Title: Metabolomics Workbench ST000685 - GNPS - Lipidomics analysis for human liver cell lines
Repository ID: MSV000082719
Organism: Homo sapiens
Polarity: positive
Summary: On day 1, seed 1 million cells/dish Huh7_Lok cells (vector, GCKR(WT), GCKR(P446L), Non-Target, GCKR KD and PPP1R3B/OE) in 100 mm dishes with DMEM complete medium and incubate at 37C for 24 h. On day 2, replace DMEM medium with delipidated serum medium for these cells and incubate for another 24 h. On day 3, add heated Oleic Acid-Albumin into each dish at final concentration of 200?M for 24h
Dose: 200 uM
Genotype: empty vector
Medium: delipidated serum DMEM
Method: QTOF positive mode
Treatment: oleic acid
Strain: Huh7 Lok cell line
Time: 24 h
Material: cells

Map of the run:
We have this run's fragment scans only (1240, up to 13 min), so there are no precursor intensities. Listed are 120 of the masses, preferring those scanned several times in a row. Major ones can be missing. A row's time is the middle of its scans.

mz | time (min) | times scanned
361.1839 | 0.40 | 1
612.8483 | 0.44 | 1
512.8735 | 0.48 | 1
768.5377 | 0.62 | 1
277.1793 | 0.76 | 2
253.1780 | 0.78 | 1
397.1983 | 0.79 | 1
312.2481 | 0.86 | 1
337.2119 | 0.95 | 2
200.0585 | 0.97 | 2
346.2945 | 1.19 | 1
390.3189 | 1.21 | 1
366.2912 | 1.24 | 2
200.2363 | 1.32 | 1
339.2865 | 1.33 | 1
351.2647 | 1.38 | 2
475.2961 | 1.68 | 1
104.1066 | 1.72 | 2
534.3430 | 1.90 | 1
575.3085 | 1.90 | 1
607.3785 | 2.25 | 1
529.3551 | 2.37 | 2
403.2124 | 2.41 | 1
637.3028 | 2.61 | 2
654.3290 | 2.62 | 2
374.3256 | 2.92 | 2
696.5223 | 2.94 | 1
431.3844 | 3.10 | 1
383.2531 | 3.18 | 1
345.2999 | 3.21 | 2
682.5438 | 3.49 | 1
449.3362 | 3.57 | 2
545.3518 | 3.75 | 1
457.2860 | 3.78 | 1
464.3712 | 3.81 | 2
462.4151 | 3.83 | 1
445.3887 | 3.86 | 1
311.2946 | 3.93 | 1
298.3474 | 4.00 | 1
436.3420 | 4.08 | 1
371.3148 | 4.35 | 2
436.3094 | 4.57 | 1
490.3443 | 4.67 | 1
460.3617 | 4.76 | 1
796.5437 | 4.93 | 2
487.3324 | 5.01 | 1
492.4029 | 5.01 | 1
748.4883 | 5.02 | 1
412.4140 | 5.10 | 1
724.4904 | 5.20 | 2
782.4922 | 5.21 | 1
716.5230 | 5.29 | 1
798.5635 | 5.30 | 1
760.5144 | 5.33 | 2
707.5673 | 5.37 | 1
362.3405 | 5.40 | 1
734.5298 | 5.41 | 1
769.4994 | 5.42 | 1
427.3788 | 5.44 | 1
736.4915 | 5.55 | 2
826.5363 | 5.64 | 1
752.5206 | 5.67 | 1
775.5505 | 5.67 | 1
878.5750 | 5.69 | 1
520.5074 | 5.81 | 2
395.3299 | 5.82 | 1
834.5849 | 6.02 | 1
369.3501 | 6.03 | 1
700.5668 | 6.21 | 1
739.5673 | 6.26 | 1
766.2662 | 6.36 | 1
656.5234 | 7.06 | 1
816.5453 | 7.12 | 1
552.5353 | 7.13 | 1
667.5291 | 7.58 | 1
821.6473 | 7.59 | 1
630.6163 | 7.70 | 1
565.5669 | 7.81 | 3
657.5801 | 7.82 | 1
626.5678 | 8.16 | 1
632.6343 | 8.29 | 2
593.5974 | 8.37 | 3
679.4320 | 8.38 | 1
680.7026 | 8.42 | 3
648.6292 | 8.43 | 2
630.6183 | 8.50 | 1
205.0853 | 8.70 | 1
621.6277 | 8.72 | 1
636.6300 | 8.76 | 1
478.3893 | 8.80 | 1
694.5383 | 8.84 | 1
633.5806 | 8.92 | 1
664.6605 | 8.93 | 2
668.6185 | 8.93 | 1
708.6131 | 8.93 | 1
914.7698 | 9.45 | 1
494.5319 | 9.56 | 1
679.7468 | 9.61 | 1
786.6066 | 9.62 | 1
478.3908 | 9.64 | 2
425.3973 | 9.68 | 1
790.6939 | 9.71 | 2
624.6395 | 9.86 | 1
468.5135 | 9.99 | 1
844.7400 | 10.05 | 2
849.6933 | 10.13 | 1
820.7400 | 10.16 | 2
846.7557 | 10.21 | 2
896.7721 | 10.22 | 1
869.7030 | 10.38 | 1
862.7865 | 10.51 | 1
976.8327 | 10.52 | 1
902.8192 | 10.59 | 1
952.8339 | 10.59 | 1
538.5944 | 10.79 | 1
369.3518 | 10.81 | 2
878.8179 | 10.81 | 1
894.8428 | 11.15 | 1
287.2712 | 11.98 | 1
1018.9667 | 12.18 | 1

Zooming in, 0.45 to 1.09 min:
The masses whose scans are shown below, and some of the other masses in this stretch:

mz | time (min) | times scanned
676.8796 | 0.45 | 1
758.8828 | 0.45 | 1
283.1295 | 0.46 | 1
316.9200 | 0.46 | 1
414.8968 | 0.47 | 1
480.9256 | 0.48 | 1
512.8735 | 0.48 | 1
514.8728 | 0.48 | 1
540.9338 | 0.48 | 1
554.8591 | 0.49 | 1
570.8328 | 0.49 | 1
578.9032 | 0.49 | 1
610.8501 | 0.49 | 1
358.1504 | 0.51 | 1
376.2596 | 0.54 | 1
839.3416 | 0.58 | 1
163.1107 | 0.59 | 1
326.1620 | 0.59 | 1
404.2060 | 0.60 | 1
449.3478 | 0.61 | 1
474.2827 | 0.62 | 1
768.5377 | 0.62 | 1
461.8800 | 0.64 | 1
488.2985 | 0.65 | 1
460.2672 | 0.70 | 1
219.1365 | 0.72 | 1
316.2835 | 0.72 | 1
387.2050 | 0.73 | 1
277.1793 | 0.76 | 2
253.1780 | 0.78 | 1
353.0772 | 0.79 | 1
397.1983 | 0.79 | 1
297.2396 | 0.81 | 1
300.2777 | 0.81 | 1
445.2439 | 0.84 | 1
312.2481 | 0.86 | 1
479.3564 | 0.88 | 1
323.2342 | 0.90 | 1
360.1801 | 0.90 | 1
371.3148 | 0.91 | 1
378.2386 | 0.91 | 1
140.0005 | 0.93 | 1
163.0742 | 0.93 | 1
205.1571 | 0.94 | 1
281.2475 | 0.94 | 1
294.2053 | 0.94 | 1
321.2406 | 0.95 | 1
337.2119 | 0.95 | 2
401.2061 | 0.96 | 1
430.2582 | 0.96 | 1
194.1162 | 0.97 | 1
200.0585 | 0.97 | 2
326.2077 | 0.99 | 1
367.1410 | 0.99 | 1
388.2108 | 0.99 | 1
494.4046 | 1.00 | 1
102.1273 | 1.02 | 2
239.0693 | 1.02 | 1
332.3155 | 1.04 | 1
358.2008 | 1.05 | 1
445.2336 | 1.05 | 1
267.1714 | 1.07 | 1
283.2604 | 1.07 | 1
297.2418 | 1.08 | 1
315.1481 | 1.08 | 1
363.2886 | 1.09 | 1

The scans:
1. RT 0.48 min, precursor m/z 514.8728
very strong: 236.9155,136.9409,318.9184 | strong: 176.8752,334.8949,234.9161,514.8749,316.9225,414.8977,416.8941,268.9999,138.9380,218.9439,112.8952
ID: Likely inorganic or metal-containing ion.

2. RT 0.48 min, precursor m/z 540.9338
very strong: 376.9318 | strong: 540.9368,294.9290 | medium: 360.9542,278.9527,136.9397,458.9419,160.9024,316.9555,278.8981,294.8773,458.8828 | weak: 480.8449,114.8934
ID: Likely inorganic or metal-containing ion.

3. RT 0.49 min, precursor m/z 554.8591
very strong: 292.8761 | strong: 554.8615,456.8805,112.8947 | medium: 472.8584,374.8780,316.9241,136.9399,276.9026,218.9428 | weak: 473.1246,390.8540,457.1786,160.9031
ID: Likely inorganic or metal-containing ion.

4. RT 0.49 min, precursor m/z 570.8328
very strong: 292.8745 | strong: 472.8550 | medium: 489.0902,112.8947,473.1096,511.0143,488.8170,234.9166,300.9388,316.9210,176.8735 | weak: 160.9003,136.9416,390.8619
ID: Likely inorganic or metal-containing ion.

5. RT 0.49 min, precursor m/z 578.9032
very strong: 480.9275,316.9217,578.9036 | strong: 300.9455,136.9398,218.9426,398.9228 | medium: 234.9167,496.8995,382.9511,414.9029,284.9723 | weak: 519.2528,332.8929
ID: Likely inorganic or metal-containing ion.

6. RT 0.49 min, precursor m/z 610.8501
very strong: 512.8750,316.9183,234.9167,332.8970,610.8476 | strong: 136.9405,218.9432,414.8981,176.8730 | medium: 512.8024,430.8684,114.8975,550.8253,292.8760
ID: Likely inorganic or metal-containing ion.

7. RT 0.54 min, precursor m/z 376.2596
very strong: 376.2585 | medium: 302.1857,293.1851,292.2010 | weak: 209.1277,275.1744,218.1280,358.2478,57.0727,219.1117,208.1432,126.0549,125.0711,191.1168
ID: Assigned ions: 302.1857 C17H24N3O2+, 293.1851 C16H25N2O3+, 292.2010 C16H26N3O2+. The ion is C21H34N3O3+. Likely class: Benzene and substituted derivatives.

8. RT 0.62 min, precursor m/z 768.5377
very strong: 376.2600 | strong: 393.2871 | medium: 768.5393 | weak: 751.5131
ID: [2M+NH4]+ of C21H33N3O3; best candidate, uncertain: CC(C)(C)C(=O)Nc1cc(NC(=O)C(C)(C)C)cc(NC(=O)C(C)(C)C)c1. Likely class: Benzene and substituted derivatives. Another ion of the same compound would help confirm this.

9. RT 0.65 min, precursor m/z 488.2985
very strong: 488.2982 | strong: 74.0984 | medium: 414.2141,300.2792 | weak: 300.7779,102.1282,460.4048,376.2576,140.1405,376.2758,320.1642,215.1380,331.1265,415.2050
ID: Best ion formula, uncertain: C28H42NO6+. A better scan would help confirm this.

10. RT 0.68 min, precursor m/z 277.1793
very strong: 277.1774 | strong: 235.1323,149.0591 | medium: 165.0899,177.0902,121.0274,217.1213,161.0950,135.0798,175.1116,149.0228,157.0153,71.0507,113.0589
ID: Precursor loses C3H6 to 235.1323. The ion is C17H25O3+. A better scan would help confirm this.

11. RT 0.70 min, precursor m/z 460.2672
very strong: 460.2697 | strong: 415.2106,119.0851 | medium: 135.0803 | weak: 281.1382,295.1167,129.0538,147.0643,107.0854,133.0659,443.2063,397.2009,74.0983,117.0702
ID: Precursor loses C2H7N to 415.2106. Best ion formula, uncertain: C26H38NO6+.

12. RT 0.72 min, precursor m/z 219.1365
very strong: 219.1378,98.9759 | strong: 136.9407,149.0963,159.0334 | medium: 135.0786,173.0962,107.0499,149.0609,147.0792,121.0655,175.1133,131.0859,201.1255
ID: Precursor loses H2O to 201.1255. Peaks explained: 173.0962 C12H13O+, 149.0963 C10H13O+. Ion C14H19O2+, likely [M+H]+ of C14H18O2; structure open.

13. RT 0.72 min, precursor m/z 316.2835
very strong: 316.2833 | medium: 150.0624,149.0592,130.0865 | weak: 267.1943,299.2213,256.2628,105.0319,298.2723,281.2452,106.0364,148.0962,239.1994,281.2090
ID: Precursor loses C2H4O2 to 256.2628. Assigned product ions: 298.2723 C18H36NO2+, 256.2628 C16H34NO+, 130.0865 C6H12NO2+. Best ion formula, uncertain: C18H38NO3+.

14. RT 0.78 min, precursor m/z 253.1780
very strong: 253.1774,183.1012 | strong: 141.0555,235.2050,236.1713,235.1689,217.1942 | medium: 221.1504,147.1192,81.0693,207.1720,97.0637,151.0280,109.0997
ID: Precursor loses CH4O to 221.1504, CH2O2 to 207.1720. Best ion formula, uncertain: C15H25O3+.

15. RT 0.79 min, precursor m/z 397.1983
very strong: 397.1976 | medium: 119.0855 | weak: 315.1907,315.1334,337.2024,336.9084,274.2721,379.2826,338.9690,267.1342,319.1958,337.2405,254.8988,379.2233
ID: Best ion formula, uncertain: C22H30NaO5+.

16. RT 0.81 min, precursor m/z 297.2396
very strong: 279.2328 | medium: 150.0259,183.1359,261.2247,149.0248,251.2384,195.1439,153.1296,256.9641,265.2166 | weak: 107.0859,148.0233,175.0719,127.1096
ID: Not annotated.

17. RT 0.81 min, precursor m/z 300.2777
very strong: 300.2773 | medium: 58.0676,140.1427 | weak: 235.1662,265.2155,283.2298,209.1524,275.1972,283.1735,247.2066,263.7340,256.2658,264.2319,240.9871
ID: Unknown.

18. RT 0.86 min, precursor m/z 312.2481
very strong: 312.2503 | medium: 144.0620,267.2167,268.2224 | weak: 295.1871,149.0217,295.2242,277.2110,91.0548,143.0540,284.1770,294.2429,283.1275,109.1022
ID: Precursor loses H2O + NH3 to 277.2110. Fragments with one fitting formula: 109.1022 C8H13+, 91.0548 C7H7+. Often a marker: 91.0548 (benzyl or tropylium); isomers are possible.

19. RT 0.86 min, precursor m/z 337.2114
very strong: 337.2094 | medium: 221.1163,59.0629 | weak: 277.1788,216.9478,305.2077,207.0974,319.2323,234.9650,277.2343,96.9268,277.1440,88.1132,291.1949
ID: Fragments with one fitting formula: 88.1132 C5H14N+.

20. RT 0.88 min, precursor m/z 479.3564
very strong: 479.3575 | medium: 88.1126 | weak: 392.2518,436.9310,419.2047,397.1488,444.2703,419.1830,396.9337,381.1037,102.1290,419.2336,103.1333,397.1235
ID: Fragments with one fitting formula: 102.1290 C6H16N+, 88.1126 C5H14N+.

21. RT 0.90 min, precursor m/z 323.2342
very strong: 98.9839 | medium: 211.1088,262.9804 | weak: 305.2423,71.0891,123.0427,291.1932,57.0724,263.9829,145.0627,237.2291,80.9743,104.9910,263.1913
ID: Formula candidates: C16H36O4P+ 0.36.

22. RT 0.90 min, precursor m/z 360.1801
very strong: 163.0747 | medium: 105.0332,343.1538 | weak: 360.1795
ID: Precursor loses NH3 to 343.1538. Assigned product ions: 163.0747 C10H11O2+, 105.0332 C7H5O+. Tentatively Di(propylene glycol) dibenzoate, CC(COCC(C)OC(=O)c1ccccc1)OC(=O)c1ccccc1 or a related isomer (C20H22O5, [M+NH4]+).
Ranked candidates for C20H22O5 [M+NH4]+: Di(propylene glycol) dibenzoate, CC(COCC(C)OC(=O)c1ccccc1)OC(=O)c1ccccc1 0.29; 2-(2-benzoyloxypropoxy)propyl benzoate, CC(COC(=O)c1ccccc1)OCC(C)OC(=O)c1ccccc1 0.10; 2-(1-benzoyloxypropan-2-yloxy)propyl benzoate, CC(COC(=O)c1ccccc1)OC(C)COC(=O)c1ccccc1 0.08; 3-(3-benzoyloxypropoxy)propyl benzoate, O=C(OCCCOCCCOC(=O)c1ccccc1)c1ccccc1 0.07; other 0.46

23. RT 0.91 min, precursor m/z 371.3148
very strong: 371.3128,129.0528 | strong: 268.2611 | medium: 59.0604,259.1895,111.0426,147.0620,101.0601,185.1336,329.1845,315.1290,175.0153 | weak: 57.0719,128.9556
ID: The ion is C22H43O4+.

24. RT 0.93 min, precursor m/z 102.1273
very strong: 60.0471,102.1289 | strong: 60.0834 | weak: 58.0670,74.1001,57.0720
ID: Best ion formula, uncertain: C6H16N+.

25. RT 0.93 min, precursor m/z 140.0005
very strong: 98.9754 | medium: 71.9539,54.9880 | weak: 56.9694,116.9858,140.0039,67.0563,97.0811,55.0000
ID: Likely inorganic or metal-containing ion.

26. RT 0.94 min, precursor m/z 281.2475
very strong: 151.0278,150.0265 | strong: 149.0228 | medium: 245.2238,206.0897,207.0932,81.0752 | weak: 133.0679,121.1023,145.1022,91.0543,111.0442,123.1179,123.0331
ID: Fragments with one fitting formula: 123.1179 C9H15+, 121.1023 C9H13+.

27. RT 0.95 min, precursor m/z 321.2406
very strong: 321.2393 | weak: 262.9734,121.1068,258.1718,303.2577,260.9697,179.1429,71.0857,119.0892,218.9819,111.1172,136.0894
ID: The ion is C18H34NaO3+. Another ion of the same compound would help confirm this.

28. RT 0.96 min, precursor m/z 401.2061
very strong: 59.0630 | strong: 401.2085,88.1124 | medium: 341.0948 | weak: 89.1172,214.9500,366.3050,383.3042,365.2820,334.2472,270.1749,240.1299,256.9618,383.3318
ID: Best ion formula, uncertain: C22H29N2O5+. Another ion of the same compound would help confirm this.

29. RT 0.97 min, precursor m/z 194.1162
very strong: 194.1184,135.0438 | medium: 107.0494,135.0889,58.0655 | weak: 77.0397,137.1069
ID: Precursor loses C3H9N to 135.0438. Assigned ions: 135.0438 C8H7O2+, 107.0494 C7H7O+, 58.0655 C3H8N+. Tentatively (4-carboxyphenyl)methyl-trimethylazanium, C[N+](C)(C)Cc1ccc(C(=O)O)cc1 or a related isomer (C11H16NO2, [M]+).
Ranked candidates for C11H16NO2 [M]+: (4-carboxyphenyl)methyl-trimethylazanium, C[N+](C)(C)Cc1ccc(C(=O)O)cc1 0.34; (3-carboxyphenyl)methyl-trimethylazanium, C[N+](C)(C)Cc1cccc(C(=O)O)c1 0.06; other 0.60

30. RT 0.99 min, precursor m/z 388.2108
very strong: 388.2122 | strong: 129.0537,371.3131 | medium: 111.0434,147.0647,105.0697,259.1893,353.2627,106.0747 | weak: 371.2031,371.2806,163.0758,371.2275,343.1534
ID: Precursor loses C2H7N to 343.1534. Fragments with one fitting formula: 105.0697 C8H9+.

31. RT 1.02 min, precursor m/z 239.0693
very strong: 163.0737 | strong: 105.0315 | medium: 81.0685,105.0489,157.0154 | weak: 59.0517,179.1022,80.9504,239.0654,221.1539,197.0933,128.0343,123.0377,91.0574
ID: The ion is C15H11O3+. A better scan would help confirm this. Some main peaks are unassigned, so the spectrum may be mixed.

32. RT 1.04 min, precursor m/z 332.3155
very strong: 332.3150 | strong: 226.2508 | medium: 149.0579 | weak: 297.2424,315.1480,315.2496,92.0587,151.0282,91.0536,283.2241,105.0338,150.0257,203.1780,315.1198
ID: Fragment formulas: 226.2508 C15H32N+, 91.0536 C7H7+. Best ion formula, uncertain: C19H42NO3+.

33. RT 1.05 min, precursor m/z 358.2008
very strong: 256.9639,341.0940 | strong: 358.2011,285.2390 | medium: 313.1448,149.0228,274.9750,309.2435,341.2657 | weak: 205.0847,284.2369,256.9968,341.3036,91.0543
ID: Precursor loses C2H7N to 313.1448. Best ion formula, uncertain: C21H28NO4+. This spectrum alone may not be enough to confirm it. Some main peaks are unassigned, so the spectrum may be mixed.

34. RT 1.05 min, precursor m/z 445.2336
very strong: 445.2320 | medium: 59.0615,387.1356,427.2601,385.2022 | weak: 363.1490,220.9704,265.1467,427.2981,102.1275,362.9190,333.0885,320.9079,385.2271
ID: Fragments with one fitting formula: 102.1275 C6H16N+, 59.0615 C2H7N2+.

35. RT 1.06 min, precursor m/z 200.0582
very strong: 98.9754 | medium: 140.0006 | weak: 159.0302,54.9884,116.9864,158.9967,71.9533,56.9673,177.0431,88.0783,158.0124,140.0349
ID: Reads as calcium adduct ion (CaC7H14NO3+).

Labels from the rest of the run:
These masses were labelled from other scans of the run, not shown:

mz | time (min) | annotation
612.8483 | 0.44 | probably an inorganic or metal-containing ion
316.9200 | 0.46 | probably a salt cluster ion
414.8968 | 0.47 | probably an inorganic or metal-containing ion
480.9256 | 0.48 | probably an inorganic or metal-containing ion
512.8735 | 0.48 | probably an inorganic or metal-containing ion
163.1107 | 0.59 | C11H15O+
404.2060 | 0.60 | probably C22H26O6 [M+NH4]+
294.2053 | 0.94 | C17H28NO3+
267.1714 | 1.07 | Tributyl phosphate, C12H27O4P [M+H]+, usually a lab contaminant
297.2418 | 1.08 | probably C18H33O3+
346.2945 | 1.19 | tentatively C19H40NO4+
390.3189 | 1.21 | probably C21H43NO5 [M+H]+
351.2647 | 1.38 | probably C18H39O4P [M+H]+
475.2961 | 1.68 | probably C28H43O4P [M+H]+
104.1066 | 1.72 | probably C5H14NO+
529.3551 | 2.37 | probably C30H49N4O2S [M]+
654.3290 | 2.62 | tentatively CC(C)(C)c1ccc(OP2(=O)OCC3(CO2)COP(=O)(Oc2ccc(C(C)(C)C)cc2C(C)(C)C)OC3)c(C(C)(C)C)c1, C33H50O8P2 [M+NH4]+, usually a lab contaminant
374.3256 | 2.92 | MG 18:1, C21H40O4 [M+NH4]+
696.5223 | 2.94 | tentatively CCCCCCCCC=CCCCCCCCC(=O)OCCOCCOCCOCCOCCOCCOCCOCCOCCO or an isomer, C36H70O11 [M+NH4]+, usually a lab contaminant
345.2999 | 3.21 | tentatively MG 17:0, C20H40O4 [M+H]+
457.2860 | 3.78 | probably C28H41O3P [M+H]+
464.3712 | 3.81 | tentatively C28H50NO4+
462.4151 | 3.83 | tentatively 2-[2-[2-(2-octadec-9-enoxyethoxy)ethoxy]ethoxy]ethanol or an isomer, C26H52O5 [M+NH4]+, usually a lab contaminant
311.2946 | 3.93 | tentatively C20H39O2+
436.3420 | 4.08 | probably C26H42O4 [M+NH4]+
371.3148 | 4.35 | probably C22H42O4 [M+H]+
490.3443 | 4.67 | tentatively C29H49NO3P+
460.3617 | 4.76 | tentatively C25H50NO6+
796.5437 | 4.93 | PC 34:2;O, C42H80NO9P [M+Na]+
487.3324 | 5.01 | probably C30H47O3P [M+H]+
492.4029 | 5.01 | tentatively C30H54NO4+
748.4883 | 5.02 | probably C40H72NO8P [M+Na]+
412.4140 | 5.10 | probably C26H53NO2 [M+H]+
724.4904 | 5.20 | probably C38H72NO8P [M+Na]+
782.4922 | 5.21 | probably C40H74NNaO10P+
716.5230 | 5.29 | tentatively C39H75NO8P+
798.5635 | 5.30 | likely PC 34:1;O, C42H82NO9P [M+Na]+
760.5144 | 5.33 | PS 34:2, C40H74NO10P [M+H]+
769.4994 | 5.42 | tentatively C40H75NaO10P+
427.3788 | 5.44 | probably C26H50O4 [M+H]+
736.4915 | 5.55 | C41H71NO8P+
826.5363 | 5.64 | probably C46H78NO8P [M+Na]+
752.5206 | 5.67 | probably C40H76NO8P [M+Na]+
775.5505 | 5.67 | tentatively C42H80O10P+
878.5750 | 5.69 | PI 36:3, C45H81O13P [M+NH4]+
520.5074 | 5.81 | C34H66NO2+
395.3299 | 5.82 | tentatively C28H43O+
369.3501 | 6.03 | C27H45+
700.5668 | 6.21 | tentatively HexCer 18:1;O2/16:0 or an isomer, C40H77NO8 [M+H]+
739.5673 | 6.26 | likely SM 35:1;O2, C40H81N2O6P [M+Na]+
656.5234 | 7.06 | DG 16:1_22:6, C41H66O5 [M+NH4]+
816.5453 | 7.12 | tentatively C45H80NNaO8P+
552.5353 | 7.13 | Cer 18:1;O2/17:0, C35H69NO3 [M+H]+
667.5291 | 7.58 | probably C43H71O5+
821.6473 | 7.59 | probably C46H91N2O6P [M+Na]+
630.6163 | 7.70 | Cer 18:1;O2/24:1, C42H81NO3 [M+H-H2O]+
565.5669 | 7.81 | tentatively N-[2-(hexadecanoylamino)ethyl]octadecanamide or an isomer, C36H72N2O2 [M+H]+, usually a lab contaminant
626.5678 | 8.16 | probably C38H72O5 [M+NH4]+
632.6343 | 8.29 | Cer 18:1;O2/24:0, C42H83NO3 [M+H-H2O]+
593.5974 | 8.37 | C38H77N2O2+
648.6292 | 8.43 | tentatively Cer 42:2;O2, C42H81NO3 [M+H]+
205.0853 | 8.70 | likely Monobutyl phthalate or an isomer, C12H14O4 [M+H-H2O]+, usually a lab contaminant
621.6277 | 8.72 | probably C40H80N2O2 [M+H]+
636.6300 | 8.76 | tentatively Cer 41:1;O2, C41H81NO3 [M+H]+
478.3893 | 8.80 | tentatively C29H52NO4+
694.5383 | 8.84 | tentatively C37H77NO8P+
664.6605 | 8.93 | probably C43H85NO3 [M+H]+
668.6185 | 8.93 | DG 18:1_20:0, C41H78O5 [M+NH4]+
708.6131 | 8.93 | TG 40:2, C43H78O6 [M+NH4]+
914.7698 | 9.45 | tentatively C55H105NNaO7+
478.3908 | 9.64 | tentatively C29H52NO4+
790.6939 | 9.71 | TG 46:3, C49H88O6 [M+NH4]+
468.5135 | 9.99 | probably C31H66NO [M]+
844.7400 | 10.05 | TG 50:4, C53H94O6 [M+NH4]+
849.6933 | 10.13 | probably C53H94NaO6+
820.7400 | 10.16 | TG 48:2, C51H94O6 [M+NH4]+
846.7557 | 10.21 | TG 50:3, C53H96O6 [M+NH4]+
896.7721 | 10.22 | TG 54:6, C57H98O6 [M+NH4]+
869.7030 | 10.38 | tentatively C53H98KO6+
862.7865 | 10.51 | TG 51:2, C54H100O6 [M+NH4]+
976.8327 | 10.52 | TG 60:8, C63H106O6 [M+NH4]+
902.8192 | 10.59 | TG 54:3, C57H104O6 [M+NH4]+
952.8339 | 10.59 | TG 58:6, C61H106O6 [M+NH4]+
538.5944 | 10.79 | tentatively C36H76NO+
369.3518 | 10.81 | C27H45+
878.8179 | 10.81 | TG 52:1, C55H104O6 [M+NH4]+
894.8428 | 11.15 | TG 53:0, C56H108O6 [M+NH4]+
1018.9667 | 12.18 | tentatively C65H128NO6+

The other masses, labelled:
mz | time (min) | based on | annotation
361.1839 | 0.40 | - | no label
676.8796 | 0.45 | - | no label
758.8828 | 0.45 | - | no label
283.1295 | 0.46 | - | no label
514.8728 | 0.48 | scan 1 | probably an inorganic or metal-containing ion
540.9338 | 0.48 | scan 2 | probably an inorganic or metal-containing ion
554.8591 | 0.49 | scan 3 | probably an inorganic or metal-containing ion
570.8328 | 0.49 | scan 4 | probably an inorganic or metal-containing ion
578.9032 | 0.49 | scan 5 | probably an inorganic or metal-containing ion
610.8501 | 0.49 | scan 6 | probably an inorganic or metal-containing ion
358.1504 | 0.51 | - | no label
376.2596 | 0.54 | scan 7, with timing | probably [M+H]+ of the molecule that gives 768.5377 (C21H33N3O3), usually a lab contaminant
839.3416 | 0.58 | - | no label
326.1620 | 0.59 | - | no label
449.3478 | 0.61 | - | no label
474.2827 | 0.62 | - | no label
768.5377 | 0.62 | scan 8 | tentatively CC(C)(C)C(=O)Nc1cc(NC(=O)C(C)(C)C)cc(NC(=O)C(C)(C)C)c1, C21H33N3O3 [2M+NH4]+, usually a lab contaminant
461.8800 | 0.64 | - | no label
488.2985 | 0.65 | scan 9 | tentatively C28H42NO6+
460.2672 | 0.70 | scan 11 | tentatively C26H38NO6+
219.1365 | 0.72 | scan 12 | probably C14H18O2 [M+H]+
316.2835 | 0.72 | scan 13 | tentatively C18H38NO3+
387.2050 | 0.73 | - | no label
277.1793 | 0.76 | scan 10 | probably C17H25O3+
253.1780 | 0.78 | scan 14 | tentatively C15H25O3+
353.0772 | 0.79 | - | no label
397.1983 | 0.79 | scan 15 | tentatively C22H30NaO5+
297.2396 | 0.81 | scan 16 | no label
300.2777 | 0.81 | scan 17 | no label
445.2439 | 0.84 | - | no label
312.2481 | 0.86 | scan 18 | no label
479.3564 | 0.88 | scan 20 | no label
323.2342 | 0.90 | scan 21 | no label
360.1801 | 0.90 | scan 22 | tentatively Di(propylene glycol) dibenzoate or an isomer, C20H22O5 [M+NH4]+, usually a lab contaminant
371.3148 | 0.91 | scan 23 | probably C22H43O4+
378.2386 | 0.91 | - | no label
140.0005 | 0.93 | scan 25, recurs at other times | probably an inorganic or metal-containing ion (perhaps background, or a peak's tail)
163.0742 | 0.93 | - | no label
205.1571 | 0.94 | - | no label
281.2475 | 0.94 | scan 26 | no label
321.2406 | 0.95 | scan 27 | probably C18H34NaO3+
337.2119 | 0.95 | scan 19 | no label
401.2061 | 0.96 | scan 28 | tentatively C22H29N2O5+
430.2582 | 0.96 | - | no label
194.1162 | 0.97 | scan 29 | tentatively (4-carboxyphenyl)methyl-trimethylazanium or an isomer, C11H16NO2 [M]+, usually a lab contaminant
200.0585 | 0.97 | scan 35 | probably a calcium adduct ion
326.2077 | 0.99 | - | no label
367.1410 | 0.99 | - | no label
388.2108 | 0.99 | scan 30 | no label
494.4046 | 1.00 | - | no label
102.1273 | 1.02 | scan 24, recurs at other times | tentatively C6H16N+ (perhaps background, or a peak's tail)
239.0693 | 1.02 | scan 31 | probably C15H11O3+ (the spectrum may be mixed)
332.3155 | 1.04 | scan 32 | tentatively C19H42NO3+
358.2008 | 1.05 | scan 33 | tentatively C21H28NO4+ (the spectrum may be mixed)
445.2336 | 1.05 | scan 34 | no label
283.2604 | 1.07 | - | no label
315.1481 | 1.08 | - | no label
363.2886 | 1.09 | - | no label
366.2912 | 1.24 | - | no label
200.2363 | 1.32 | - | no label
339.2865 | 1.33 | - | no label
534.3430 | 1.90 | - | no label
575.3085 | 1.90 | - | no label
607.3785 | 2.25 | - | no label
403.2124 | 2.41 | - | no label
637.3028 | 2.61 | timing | probably [M+H]+ of the molecule that gives 654.3290 (C33H50O8P2), usually a lab contaminant
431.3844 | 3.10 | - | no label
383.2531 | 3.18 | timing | probably [M+K]+ of the molecule that gives 345.2999 (tentatively MG 17:0)
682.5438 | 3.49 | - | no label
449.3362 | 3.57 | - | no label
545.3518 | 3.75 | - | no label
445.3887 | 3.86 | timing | probably [M+H]+ of the molecule that gives 462.4151 (C26H52O5), usually a lab contaminant
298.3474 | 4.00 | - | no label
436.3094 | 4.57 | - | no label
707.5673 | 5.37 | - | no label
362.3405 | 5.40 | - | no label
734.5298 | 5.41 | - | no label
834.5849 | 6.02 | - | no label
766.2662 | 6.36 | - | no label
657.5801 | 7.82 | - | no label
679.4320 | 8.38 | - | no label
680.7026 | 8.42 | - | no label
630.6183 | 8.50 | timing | probably [M+H-H2O]+ of the molecule that gives 648.6292 (tentatively Cer 42:2;O2)
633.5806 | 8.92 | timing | probably [M+H-H2O]+ of the molecule that gives 668.6185 (DG 18:1_20:0)
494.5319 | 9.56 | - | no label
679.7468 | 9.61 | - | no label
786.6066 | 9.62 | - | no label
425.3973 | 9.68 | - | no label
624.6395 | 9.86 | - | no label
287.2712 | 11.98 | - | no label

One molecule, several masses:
- At 0.62 min, 2 masses probably come from one molecule, tentatively CC(C)(C)C(=O)Nc1cc(NC(=O)C(C)(C)C)cc(NC(=O)C(C)(C)C)c1 (C21H33N3O3), usually a lab contaminant: 768.5377 [2M+NH4]+ and 376.2596 [M+H]+.
- At 2.62 min, 2 masses probably come from one molecule, tentatively CC(C)(C)c1ccc(OP2(=O)OCC3(CO2)COP(=O)(Oc2ccc(C(C)(C)C)cc2C(C)(C)C)OC3)c(C(C)(C)C)c1 (C33H50O8P2), usually a lab contaminant: 654.3290 [M+NH4]+ and 637.3028 [M+H]+.
- At 3.21 min, 2 masses probably come from one molecule, tentatively MG 17:0 (C20H40O4): 345.2999 [M+H]+ and 383.2531 [M+K]+.
- At 3.83 min, 2 masses probably come from one molecule, tentatively 2-[2-[2-(2-octadec-9-enoxyethoxy)ethoxy]ethoxy]ethanol or an isomer (C26H52O5), usually a lab contaminant: 462.4151 [M+NH4]+ and 445.3887 [M+H]+.
- At 8.43 min, 2 masses probably come from one molecule, tentatively Cer 42:2;O2 (C42H81NO3): 648.6292 [M+H]+ and 630.6183 [M+H-H2O]+.
- At 8.93 min, 2 masses probably come from one molecule, DG 18:1_20:0 (C41H78O5): 668.6185 [M+NH4]+ and 633.5806 [M+H-H2O]+.